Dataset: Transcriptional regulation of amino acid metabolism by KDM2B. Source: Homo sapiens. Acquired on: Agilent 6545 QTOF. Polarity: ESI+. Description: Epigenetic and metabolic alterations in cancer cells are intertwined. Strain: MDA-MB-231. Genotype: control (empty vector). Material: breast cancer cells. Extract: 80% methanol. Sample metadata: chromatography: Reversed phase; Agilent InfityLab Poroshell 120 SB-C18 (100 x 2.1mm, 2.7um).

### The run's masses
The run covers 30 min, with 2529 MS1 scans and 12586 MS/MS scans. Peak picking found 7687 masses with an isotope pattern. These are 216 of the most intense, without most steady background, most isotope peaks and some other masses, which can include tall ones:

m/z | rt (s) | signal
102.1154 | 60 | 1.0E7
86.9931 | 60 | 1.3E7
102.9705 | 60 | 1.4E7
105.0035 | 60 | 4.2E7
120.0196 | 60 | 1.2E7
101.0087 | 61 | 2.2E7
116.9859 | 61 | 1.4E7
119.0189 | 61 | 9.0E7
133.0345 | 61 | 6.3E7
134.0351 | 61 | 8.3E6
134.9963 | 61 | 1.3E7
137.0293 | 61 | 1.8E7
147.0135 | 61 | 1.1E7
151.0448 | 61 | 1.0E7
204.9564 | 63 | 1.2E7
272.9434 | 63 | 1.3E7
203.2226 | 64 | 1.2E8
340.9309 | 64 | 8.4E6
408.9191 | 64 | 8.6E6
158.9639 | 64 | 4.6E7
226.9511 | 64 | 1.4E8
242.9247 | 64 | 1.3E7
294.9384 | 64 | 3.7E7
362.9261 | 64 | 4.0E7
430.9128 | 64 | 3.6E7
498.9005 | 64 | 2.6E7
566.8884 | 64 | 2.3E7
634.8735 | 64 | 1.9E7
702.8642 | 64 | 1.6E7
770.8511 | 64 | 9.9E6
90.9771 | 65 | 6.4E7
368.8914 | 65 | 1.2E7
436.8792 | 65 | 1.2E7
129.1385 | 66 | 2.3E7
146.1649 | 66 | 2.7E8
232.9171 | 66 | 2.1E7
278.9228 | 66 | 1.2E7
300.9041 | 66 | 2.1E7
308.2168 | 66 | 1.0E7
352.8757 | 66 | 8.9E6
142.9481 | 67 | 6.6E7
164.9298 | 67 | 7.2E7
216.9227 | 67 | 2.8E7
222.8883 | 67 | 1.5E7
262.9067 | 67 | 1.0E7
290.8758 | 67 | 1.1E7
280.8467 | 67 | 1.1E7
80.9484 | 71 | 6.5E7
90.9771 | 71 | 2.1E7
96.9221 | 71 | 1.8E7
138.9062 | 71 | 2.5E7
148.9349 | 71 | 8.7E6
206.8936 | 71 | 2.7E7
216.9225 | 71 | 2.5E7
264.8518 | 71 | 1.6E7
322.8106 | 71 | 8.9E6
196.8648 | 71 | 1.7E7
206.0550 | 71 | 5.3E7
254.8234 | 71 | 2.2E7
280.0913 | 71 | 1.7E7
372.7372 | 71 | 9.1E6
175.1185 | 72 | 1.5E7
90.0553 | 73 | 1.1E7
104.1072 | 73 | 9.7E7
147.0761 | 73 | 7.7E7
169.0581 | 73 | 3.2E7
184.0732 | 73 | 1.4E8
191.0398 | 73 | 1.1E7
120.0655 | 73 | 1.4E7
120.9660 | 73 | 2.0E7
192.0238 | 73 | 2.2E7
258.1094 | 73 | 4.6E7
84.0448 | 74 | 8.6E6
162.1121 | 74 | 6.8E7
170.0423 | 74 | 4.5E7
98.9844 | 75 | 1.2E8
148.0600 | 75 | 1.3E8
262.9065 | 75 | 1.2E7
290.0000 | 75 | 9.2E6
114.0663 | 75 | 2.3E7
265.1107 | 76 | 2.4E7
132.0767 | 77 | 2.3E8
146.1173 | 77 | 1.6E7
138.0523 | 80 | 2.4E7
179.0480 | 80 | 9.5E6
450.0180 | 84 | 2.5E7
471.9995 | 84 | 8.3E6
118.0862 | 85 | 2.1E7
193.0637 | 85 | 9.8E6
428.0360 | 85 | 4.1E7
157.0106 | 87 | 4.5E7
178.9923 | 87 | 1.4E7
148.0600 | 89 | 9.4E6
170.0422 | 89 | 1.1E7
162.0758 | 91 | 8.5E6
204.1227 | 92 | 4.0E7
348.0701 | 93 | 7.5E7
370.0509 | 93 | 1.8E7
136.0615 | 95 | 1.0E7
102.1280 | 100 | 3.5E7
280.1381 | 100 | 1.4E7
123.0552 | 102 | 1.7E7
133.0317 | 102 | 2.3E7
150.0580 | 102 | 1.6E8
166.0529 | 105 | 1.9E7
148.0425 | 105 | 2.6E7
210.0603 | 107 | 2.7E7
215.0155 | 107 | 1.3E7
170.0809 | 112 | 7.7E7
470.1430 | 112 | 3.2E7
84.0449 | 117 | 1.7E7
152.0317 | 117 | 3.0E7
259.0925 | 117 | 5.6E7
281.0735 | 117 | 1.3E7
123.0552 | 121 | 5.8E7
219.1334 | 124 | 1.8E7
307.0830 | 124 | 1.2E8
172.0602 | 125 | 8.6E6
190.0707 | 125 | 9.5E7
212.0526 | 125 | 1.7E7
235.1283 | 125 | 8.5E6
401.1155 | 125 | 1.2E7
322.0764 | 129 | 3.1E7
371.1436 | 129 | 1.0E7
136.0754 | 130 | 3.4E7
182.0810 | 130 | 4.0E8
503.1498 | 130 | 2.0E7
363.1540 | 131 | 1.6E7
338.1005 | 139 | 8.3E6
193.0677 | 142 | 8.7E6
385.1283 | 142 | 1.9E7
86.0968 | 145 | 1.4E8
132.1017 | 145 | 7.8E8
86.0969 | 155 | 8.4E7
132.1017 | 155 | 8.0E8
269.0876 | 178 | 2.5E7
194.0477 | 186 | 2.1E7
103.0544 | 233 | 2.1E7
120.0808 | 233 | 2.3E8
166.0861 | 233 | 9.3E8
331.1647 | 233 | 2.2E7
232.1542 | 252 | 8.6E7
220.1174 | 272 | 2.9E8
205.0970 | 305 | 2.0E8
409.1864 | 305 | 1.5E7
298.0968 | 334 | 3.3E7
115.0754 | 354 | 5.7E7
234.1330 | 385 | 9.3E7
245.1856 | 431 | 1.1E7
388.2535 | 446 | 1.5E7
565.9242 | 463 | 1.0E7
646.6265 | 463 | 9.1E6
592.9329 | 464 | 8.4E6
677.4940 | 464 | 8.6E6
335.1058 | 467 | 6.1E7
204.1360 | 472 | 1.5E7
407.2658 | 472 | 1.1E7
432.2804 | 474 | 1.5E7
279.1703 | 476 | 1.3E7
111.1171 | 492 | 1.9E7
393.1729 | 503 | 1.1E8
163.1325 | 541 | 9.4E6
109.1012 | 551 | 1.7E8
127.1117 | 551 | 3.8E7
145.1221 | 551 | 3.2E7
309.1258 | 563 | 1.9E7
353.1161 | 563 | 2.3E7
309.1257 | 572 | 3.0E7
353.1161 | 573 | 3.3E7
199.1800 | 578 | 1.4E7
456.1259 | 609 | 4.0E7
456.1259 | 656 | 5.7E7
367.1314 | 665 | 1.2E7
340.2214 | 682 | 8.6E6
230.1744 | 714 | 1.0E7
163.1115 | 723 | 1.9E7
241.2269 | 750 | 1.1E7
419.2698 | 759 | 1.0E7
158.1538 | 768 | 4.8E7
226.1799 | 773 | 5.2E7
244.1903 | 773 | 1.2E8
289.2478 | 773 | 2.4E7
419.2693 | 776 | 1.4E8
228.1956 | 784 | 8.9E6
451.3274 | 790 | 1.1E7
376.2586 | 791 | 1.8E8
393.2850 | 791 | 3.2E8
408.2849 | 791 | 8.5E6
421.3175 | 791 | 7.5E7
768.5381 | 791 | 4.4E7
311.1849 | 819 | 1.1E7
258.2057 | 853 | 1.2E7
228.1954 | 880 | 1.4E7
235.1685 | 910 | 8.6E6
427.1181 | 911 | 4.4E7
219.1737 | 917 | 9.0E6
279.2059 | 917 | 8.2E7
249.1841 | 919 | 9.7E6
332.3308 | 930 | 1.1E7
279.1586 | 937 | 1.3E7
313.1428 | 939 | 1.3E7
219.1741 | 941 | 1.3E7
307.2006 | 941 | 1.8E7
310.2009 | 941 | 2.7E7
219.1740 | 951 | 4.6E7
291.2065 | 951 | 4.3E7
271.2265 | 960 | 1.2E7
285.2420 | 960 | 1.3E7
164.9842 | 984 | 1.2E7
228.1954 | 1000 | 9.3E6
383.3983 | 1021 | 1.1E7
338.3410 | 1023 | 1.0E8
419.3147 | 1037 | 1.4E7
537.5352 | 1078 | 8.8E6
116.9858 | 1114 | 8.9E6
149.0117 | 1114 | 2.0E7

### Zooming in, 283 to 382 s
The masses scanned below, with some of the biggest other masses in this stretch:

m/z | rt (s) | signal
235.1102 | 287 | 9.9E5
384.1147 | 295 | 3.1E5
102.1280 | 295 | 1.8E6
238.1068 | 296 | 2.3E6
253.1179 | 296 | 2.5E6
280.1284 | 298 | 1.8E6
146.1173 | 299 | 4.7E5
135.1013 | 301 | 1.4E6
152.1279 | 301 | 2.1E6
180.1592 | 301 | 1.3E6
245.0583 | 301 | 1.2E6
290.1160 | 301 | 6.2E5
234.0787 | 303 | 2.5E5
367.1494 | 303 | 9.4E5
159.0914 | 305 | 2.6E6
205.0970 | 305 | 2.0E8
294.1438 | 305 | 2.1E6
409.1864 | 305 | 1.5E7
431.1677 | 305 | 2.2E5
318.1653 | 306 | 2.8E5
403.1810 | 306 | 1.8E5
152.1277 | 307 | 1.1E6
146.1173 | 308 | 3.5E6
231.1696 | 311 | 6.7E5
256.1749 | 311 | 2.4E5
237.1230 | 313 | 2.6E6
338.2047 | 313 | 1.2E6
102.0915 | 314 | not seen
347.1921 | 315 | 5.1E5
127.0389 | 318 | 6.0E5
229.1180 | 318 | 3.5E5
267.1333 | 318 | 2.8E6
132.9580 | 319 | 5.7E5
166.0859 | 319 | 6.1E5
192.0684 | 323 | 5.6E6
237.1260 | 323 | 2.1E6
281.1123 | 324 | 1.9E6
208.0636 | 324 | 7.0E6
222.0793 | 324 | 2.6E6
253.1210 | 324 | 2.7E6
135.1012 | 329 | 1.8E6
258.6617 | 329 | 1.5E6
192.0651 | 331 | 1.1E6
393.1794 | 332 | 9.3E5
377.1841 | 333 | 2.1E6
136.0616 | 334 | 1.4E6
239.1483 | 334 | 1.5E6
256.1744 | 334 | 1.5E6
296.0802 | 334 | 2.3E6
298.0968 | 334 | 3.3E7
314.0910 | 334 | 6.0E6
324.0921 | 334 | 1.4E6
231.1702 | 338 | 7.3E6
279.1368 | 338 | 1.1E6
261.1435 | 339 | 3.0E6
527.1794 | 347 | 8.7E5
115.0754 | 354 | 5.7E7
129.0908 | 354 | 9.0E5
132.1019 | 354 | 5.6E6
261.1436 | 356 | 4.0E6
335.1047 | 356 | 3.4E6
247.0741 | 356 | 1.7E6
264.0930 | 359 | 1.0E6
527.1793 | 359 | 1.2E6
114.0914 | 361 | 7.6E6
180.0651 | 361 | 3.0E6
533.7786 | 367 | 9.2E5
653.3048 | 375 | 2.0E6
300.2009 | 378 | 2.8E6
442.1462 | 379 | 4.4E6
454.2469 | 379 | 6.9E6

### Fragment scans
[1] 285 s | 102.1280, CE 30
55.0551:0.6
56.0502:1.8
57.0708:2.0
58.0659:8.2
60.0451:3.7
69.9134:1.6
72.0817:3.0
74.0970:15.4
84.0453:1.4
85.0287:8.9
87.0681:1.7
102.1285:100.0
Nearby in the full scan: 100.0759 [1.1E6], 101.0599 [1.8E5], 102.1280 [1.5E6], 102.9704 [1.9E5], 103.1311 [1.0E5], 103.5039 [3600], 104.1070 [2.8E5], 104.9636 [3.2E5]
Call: Assigned ions: 74.0970 C4H12N+, 58.0659 C3H8N+. Likely formula C6H15N ([M+H]+, ion C6H16N+). Confidence 0.98. Class: Organonitrogen compounds.
Chance of each structure for C6H15N [M+H]+:
Triethylamine, CCN(CC)CC: 0.52
hexylamine, CCCCCCN: 0.05
something else: 0.43

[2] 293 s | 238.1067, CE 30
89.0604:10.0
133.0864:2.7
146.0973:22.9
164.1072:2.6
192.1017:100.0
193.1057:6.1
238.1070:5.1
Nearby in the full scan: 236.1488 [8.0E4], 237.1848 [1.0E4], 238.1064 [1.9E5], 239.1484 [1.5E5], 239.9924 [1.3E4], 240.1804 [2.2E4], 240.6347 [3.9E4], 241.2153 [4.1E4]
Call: Likely formula C12H15NO4 ([M+H]+, ion C12H16NO4+). Confidence 0.97.

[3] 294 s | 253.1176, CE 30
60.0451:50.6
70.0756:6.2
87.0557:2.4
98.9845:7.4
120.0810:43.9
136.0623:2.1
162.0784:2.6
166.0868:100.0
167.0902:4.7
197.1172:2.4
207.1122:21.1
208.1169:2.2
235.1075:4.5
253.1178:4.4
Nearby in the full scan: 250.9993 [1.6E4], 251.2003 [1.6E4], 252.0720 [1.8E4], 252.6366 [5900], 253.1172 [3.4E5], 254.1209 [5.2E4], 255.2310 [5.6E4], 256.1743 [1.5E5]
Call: Assigned ions: 166.0868 C9H12NO2+, 120.0810 C8H10N+, 60.0451 C2H6NO+. Ser-phe, NC(CO)C(=O)NC(Cc1ccccc1)C(=O)O or a close isomer (C12H16N2O4, [M+H]+). Confidence 0.92. Class: Carboxylic acids and derivatives.

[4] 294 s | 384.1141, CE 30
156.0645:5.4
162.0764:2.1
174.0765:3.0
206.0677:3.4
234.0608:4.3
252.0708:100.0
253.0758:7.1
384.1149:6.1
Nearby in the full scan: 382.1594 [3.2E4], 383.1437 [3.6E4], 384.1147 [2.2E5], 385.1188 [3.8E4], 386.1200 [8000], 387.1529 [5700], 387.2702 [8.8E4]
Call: Fragment formulas: 234.0608 C8H12NO7+, 206.0677 C8H8N5O2+, 162.0764 C6H12NO4+. Neutral formula C14H17N5O8 ([M+H]+); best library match S-N6-succinyladenosine, SMILES O=C(O)CC(Nc1ncnc2c1ncn2C1OC(CO)C(O)C1O)C(=O)O.

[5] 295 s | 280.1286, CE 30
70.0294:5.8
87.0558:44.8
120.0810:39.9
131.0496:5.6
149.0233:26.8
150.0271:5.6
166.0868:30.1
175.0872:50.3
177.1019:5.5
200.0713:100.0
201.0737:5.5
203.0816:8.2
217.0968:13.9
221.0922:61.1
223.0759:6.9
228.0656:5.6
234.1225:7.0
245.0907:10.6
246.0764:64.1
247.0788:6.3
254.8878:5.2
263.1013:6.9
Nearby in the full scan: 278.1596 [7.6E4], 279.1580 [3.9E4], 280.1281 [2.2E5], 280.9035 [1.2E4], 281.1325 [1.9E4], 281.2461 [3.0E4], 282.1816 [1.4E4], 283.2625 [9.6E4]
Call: Fragments: 221.0922 C11H13N2O3+, 200.0713 C12H10NO2+, 175.0872 C10H11N2O+. C13H17N3O4, seen as [M+H]+. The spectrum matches asparaginyl-phenylalanine, NC(=O)CC(N)C(=O)NC(Cc1ccccc1)C(=O)O (MSI level 2). Class: Carboxylic acids and derivatives.

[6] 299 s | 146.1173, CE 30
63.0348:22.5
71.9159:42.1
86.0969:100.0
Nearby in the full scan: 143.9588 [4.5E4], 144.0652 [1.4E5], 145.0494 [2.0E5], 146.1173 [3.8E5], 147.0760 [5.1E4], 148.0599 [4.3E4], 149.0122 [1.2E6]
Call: Composition C7H16NO2+; not identified further. Confidence 0.99. Class: Carboxylic acids and derivatives.

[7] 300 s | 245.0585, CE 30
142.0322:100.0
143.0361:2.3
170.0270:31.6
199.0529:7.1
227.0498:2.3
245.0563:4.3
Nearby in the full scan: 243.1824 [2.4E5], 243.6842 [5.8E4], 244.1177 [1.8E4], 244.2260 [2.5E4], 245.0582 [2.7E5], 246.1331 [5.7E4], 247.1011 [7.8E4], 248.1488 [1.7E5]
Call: Assigned ions: 170.0270 C7H8NO2S+, 142.0322 C6H8NOS+. Composition C9H13N2O4S+; not identified further. Confidence 1.00. Class: Carboxylic acids and derivatives.

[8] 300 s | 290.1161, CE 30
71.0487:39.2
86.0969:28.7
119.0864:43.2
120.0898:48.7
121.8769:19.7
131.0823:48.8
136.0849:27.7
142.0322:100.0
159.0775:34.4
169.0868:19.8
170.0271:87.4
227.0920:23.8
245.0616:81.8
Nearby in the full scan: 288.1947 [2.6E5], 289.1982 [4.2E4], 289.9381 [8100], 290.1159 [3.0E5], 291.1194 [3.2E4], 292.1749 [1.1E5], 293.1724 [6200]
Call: By mass alone: 169.0868 C9H13O3+, 131.0823 C5H11N2O2+, 119.0864 C9H11+, 86.0969 C5H12N+.

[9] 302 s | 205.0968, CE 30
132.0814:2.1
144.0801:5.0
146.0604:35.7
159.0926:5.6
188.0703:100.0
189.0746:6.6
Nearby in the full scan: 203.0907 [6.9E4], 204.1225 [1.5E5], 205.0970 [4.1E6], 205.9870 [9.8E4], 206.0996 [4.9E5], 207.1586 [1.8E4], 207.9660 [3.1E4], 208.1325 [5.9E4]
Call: Neutral losses: H3N (ammonia) to 188.0703, CH2O2 (formic acid (or H2O + CO)) to 159.0926. Diagnostic: 159.0926 tryptophan immonium. [M+H]+ of Tryptophan (C11H12N2O2); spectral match. NC(Cc1c[nH]c2ccccc12)C(=O)O The spectrum does not separate it from O=C(O)CNCc1c[nH]c2ccccc12. Compound class: Indoles and derivatives.

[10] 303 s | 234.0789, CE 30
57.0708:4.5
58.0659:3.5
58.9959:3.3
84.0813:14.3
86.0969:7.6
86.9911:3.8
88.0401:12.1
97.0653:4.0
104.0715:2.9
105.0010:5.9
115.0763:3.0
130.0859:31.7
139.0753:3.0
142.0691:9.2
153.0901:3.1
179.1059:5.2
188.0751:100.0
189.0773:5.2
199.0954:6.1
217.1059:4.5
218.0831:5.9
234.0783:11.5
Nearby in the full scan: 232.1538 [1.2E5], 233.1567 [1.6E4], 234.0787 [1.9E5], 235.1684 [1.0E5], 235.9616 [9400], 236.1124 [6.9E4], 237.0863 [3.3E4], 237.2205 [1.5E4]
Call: Fragments: 188.0751 C8H14NO2S+, 130.0859 C6H12NO2+, 84.0813 C5H10N+. Likely formula C9H15NO4S ([M+H]+, ion C9H16NO4S+). Confidence 0.98. Class: Carboxylic acids and derivatives.
Chance of each structure for C9H15NO4S [M+H]+:
CC(C)CC1(C(=O)O)NC(C(=O)O)CS1 (in silico): 0.15
something else: 0.85

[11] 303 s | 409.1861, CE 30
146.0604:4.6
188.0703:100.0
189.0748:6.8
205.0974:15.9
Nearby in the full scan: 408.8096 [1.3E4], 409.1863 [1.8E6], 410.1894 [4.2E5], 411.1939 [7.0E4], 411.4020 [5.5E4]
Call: Comes out with scan 9, and together they fit one molecule, C11H12N2O2, as [M+H]+ there and [2M+H]+ here. So this ion is probably C22H25N4O4+.

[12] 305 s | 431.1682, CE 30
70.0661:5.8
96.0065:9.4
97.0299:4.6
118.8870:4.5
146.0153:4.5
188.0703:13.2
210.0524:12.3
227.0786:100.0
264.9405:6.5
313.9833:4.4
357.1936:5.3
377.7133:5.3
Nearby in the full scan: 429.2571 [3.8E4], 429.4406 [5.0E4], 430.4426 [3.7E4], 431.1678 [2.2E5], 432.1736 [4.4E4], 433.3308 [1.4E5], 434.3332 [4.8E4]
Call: Comes out with scan 9, and together they fit one molecule, C11H12N2O2, as [M+H]+ there and [2M+Na]+ here. The ion is then C22H24N4NaO4+.

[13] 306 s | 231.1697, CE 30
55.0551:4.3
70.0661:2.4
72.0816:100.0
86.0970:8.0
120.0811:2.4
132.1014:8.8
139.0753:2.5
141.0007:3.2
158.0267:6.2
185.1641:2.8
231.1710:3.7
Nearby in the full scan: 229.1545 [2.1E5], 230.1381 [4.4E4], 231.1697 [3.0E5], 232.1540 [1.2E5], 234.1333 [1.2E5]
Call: Fragment formulas: 132.1014 C6H14NO2+, 86.0970 C5H12N+, 72.0816 C4H10N+, 55.0551 C4H7+. Likely formula C11H22N2O3 ([M+H]+, ion C11H23N2O3+). Confidence 0.98. Class: Carboxylic acids and derivatives.
Chance of each structure for C11H22N2O3 [M+H]+:
Valylleucine, CC(C)CC(NC(=O)C(N)C(C)C)C(=O)O: 0.08
ValylIsoleucine, CCC(C)C(NC(=O)C(N)C(C)C)C(=O)O: 0.05
something else: 0.87

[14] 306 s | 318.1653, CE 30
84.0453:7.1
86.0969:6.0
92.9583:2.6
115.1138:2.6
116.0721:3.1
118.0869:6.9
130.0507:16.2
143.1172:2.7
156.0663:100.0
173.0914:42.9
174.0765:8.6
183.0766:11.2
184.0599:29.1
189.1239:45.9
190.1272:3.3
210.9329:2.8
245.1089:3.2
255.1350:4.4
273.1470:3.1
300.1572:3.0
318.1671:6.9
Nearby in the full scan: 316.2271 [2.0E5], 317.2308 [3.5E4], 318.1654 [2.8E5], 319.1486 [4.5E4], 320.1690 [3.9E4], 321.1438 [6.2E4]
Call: Assigned ions: 189.1239 C8H17N2O3+, 156.0663 C7H10NO3+, 130.0507 C5H8NO3+. Likely formula C13H23N3O6 ([M+H]+, ion C13H24N3O6+). Confidence 1.00. Class: Carboxylic acids and derivatives.
Chance of each structure for C13H23N3O6 [M+H]+:
CC(NC(CCC(N)=O)C(=O)O)C(=O)NC(C(=O)O)C(C)C (in silico): 0.15
something else: 0.85

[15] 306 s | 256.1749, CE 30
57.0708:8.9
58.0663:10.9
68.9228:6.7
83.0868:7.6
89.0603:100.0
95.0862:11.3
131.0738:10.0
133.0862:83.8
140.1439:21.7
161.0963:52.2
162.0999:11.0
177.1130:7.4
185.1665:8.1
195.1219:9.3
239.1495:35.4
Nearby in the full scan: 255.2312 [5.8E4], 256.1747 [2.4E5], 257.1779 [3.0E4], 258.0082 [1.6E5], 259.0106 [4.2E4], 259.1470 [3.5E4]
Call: Fragment formulas: 239.1495 C10H23O6+, 133.0862 C6H13O3+, 95.0862 C7H11+, 89.0603 C4H9O2+. Composition C10H26NO6+; not identified further. Confidence 1.00. Class: Organooxygen compounds.

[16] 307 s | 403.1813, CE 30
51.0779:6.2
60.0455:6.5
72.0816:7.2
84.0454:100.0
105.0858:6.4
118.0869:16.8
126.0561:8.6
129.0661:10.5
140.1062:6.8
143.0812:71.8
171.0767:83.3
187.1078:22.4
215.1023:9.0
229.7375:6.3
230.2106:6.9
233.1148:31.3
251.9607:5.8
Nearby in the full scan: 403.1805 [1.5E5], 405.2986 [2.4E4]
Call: Assigned ions: 233.1148 C9H17N2O5+, 187.1078 C8H15N2O3+, 171.0767 C7H11N2O3+, 143.0812 C6H11N2O2+, 118.0869 C5H12NO2+, 84.0454 C4H6NO+. Likely formula C16H26N4O8 ([M+H]+, ion C16H27N4O8+). Confidence 0.98. Class: Carboxylic acids and derivatives.

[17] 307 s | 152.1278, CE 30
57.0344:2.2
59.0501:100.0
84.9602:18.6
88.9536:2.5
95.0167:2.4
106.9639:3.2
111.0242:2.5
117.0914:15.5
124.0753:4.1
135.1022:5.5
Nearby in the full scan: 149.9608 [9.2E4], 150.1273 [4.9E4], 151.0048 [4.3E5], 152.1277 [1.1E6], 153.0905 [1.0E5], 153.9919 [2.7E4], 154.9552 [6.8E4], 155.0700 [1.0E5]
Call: Assigned ions: 135.1022 C6H15O3+, 117.0914 C6H13O2+, 59.0501 C3H7O+. Likely formula C6H14O3 ([M+NH4]+, ion C6H18NO3+). Confidence 0.99. Class: Organooxygen compounds.
Chance of each structure for C6H14O3 [M+NH4]+:
poly(propylene glycol) macromolecule, CC(O)COC(C)CO: 0.12
1,1'-oxydi-2-propanol, CC(O)COCC(C)O: 0.12
3-(3-hydroxypropoxy)propan-1-ol, OCCCOCCCO: 0.04
something else: 0.72

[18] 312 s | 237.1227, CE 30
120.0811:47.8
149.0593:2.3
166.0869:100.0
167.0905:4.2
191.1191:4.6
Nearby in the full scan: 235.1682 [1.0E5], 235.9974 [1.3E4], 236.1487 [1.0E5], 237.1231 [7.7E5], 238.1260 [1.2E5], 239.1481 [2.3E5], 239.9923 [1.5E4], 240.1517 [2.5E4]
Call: Fragment formulas: 166.0869 C9H12NO2+, 120.0811 C8H10N+. Likely formula C12H16N2O3 ([M+H]+, ion C12H17N2O3+). Confidence 0.99. Class: Carboxylic acids and derivatives.
Chance of each structure for C12H16N2O3 [M+H]+:
Ala-phe, CC(N)C(=O)NC(Cc1ccccc1)C(=O)O: 0.30
something else: 0.70

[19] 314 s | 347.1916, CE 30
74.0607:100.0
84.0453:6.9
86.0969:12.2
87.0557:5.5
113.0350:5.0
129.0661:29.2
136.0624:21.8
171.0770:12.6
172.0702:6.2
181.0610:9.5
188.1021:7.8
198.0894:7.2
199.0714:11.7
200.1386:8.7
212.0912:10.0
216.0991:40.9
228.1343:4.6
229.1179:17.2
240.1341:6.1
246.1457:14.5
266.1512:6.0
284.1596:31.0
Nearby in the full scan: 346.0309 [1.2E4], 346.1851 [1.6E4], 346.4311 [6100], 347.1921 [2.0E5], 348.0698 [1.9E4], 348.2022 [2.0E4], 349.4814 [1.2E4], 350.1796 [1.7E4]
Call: Peaks explained: 246.1457 C10H20N3O4+, 216.0991 C8H14N3O4+, 129.0661 C5H9N2O2+, 74.0607 C3H8NO+. Likely formula C14H26N4O6 ([M+H]+, ion C14H27N4O6+). Confidence 0.99.

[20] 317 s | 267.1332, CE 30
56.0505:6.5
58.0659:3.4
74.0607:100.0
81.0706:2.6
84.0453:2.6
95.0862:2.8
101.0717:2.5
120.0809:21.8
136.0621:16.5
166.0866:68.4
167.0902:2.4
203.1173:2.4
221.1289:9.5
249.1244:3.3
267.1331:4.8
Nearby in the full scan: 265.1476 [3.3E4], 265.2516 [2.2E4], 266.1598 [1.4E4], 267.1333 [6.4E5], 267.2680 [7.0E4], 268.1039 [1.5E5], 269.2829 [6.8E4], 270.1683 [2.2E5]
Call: Peaks explained: 166.0866 C9H12NO2+, 74.0607 C3H8NO+. Neutral formula C13H18N2O4 ([M+H]+); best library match H-Thr-Phe-OH, SMILES CC(O)C(N)C(=O)NC(Cc1ccccc1)C(=O)O.

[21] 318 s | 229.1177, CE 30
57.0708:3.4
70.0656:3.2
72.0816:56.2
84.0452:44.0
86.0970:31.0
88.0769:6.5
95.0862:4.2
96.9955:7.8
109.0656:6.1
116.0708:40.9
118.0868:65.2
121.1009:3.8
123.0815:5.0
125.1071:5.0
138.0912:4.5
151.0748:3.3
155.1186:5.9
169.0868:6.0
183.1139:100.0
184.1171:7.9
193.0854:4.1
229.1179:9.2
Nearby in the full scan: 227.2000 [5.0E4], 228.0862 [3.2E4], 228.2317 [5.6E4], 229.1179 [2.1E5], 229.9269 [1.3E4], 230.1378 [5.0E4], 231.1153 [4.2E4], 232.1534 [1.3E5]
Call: Composition C10H17N2O4+; not identified further. Confidence 1.00.

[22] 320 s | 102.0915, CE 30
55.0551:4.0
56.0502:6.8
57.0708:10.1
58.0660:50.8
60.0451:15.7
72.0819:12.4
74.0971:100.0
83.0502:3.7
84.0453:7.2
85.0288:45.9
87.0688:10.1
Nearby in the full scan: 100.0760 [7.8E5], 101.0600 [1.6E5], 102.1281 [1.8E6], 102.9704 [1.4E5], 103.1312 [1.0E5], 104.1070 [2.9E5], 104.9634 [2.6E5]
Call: Assigned product ions: 74.0971 C4H12N+, 72.0819 C4H10N+, 60.0451 C2H6NO+, 58.0660 C3H8N+, 57.0708 C4H9+, 56.0502 C3H6N+. Composition C5H12NO+; not identified further. Confidence 0.93.

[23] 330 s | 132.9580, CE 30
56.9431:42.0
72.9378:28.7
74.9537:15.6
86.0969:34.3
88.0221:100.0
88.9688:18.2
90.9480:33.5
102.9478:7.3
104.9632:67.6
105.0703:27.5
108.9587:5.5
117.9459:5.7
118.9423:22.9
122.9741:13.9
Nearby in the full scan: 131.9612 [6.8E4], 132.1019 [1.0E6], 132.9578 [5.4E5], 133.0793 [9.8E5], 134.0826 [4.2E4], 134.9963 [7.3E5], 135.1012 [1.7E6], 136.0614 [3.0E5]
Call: Likely inorganic or metal-containing ion. Confidence 0.80. The spectrum may be mixed.

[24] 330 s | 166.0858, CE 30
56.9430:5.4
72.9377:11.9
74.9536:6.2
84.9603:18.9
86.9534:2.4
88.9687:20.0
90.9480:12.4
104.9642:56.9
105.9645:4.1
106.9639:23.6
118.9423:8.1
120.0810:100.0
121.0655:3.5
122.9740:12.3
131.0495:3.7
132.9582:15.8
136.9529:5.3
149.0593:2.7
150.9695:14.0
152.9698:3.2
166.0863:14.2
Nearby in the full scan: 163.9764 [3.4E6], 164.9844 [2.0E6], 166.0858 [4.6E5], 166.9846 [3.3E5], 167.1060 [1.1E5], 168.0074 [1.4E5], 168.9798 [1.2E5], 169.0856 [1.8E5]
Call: [M+H]+ of C9H11NO2, probably Phenylalanine, NC(Cc1ccccc1)C(=O)O. Some main peaks are unassigned, so the spectrum may be mixed.

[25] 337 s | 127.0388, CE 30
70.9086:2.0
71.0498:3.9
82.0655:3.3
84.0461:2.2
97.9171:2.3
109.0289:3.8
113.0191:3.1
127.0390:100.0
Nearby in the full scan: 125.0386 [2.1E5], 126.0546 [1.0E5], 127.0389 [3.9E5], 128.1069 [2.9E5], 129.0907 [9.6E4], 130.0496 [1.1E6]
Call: Assigned ions: 109.0289 C6H5O2+, 71.0498 C4H7O+. Composition C6H7O3+; not identified further.

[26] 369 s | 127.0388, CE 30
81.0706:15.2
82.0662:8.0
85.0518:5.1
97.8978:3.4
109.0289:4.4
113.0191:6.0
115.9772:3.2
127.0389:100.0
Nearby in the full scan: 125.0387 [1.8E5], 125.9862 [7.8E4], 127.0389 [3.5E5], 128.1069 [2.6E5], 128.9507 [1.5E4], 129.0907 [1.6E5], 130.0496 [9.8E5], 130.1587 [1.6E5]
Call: Best ion formula, uncertain: C6H7O3+.

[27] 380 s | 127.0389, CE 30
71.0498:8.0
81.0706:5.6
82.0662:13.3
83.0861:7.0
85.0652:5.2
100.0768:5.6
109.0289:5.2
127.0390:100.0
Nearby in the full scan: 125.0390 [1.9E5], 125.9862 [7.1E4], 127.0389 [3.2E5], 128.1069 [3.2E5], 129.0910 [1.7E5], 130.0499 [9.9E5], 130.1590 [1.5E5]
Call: Peaks explained: 109.0289 C6H5O2+, 71.0498 C4H7O+. Best ion formula, uncertain: C6H7O3+.

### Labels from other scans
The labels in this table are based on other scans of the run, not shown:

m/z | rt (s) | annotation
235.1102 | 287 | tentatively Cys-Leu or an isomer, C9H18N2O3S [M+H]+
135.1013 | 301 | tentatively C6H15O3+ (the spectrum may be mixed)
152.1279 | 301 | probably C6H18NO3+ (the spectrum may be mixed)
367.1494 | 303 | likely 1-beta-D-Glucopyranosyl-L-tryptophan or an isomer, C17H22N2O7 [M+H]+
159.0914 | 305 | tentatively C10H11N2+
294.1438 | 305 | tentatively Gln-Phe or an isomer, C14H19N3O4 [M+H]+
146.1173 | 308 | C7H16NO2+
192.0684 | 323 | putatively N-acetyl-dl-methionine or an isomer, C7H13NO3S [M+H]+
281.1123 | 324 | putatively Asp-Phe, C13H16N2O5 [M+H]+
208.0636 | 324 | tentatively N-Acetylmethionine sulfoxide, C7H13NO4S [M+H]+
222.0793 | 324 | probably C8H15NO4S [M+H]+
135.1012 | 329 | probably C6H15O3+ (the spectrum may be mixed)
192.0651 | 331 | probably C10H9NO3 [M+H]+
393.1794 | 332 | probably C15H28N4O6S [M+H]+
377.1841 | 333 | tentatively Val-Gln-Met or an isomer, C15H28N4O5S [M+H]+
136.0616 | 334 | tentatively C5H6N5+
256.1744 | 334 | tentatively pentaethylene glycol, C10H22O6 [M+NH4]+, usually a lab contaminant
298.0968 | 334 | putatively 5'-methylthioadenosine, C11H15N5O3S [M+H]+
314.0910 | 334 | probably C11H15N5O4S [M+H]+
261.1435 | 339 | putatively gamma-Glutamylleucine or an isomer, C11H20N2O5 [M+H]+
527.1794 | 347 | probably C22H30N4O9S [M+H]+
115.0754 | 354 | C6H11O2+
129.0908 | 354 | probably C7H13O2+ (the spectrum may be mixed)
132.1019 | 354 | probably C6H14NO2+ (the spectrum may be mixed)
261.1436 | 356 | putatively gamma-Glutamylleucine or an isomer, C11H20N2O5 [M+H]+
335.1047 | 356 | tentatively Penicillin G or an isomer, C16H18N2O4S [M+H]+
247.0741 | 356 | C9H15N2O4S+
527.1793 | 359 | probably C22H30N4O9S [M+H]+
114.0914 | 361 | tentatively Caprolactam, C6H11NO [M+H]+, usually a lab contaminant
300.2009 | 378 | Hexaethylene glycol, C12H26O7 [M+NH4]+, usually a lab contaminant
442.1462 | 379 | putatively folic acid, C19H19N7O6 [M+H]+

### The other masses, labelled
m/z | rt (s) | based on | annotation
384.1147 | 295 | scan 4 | putatively S-N6-succinyladenosine, C14H17N5O8 [M+H]+
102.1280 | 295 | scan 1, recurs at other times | probably C6H15N [M+H]+ (perhaps background, or a peak's tail)
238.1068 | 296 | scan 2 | probably C12H15NO4 [M+H]+
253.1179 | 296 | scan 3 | Ser-phe or an isomer, C12H16N2O4 [M+H]+
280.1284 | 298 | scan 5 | putatively asparaginyl-phenylalanine, C13H17N3O4 [M+H]+
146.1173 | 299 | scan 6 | C7H16NO2+
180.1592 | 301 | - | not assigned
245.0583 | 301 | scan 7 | C9H13N2O4S+
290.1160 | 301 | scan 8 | not assigned
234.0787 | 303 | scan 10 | probably C9H15NO4S [M+H]+
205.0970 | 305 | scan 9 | putatively Tryptophan or an isomer, C11H12N2O2 [M+H]+
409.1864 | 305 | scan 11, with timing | probably [2M+H]+ of the molecule that gives 205.0970 (putatively Tryptophan or an isomer)
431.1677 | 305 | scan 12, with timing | probably [2M+Na]+ of the molecule that gives 205.0970 (putatively Tryptophan or an isomer)
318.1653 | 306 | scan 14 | probably C13H23N3O6 [M+H]+
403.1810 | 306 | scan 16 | probably C16H26N4O8 [M+H]+
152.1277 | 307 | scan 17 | probably C6H14O3 [M+NH4]+
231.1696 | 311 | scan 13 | probably C11H22N2O3 [M+H]+
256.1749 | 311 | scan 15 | C10H26NO6+
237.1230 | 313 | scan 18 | probably C12H16N2O3 [M+H]+
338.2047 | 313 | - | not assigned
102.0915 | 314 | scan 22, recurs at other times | C5H12NO+ (not in the survey scan, so doubtful) (perhaps background, or a peak's tail)
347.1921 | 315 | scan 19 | probably C14H26N4O6 [M+H]+
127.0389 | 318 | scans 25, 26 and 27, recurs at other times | probably C6H7O3+ (perhaps background, or a peak's tail)
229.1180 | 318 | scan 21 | C10H17N2O4+
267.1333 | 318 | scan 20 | putatively H-Thr-Phe-OH, C13H18N2O4 [M+H]+
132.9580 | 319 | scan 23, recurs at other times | probably an inorganic or metal-containing ion (perhaps background, or a peak's tail)
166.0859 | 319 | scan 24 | likely Phenylalanine, C9H11NO2 [M+H]+ (the spectrum may be mixed)
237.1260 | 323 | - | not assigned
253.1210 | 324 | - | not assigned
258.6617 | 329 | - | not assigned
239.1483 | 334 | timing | probably [M+H]+ of the molecule that gives 256.1744 (tentatively pentaethylene glycol), usually a lab contaminant
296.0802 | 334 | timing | probably [M+H-H2O]+ of the molecule that gives 314.0910 (C11H15N5O4S)
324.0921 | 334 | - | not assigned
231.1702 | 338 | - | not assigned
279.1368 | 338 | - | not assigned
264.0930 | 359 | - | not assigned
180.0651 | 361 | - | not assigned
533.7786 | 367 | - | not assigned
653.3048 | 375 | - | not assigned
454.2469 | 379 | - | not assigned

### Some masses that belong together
- At 305 s, 3 masses probably come from one molecule, putatively Tryptophan or an isomer (C11H12N2O2): 205.0970 [M+H]+, 409.1864 [2M+H]+ and 431.1677 [2M+Na]+.
- At 334 s, 2 masses probably come from one molecule, tentatively pentaethylene glycol (C10H22O6), usually a lab contaminant: 256.1744 [M+NH4]+ and 239.1483 [M+H]+.
- At 334 s, 2 masses probably come from one molecule, C11H15N5O4S: 314.0910 [M+H]+ and 296.0802 [M+H-H2O]+.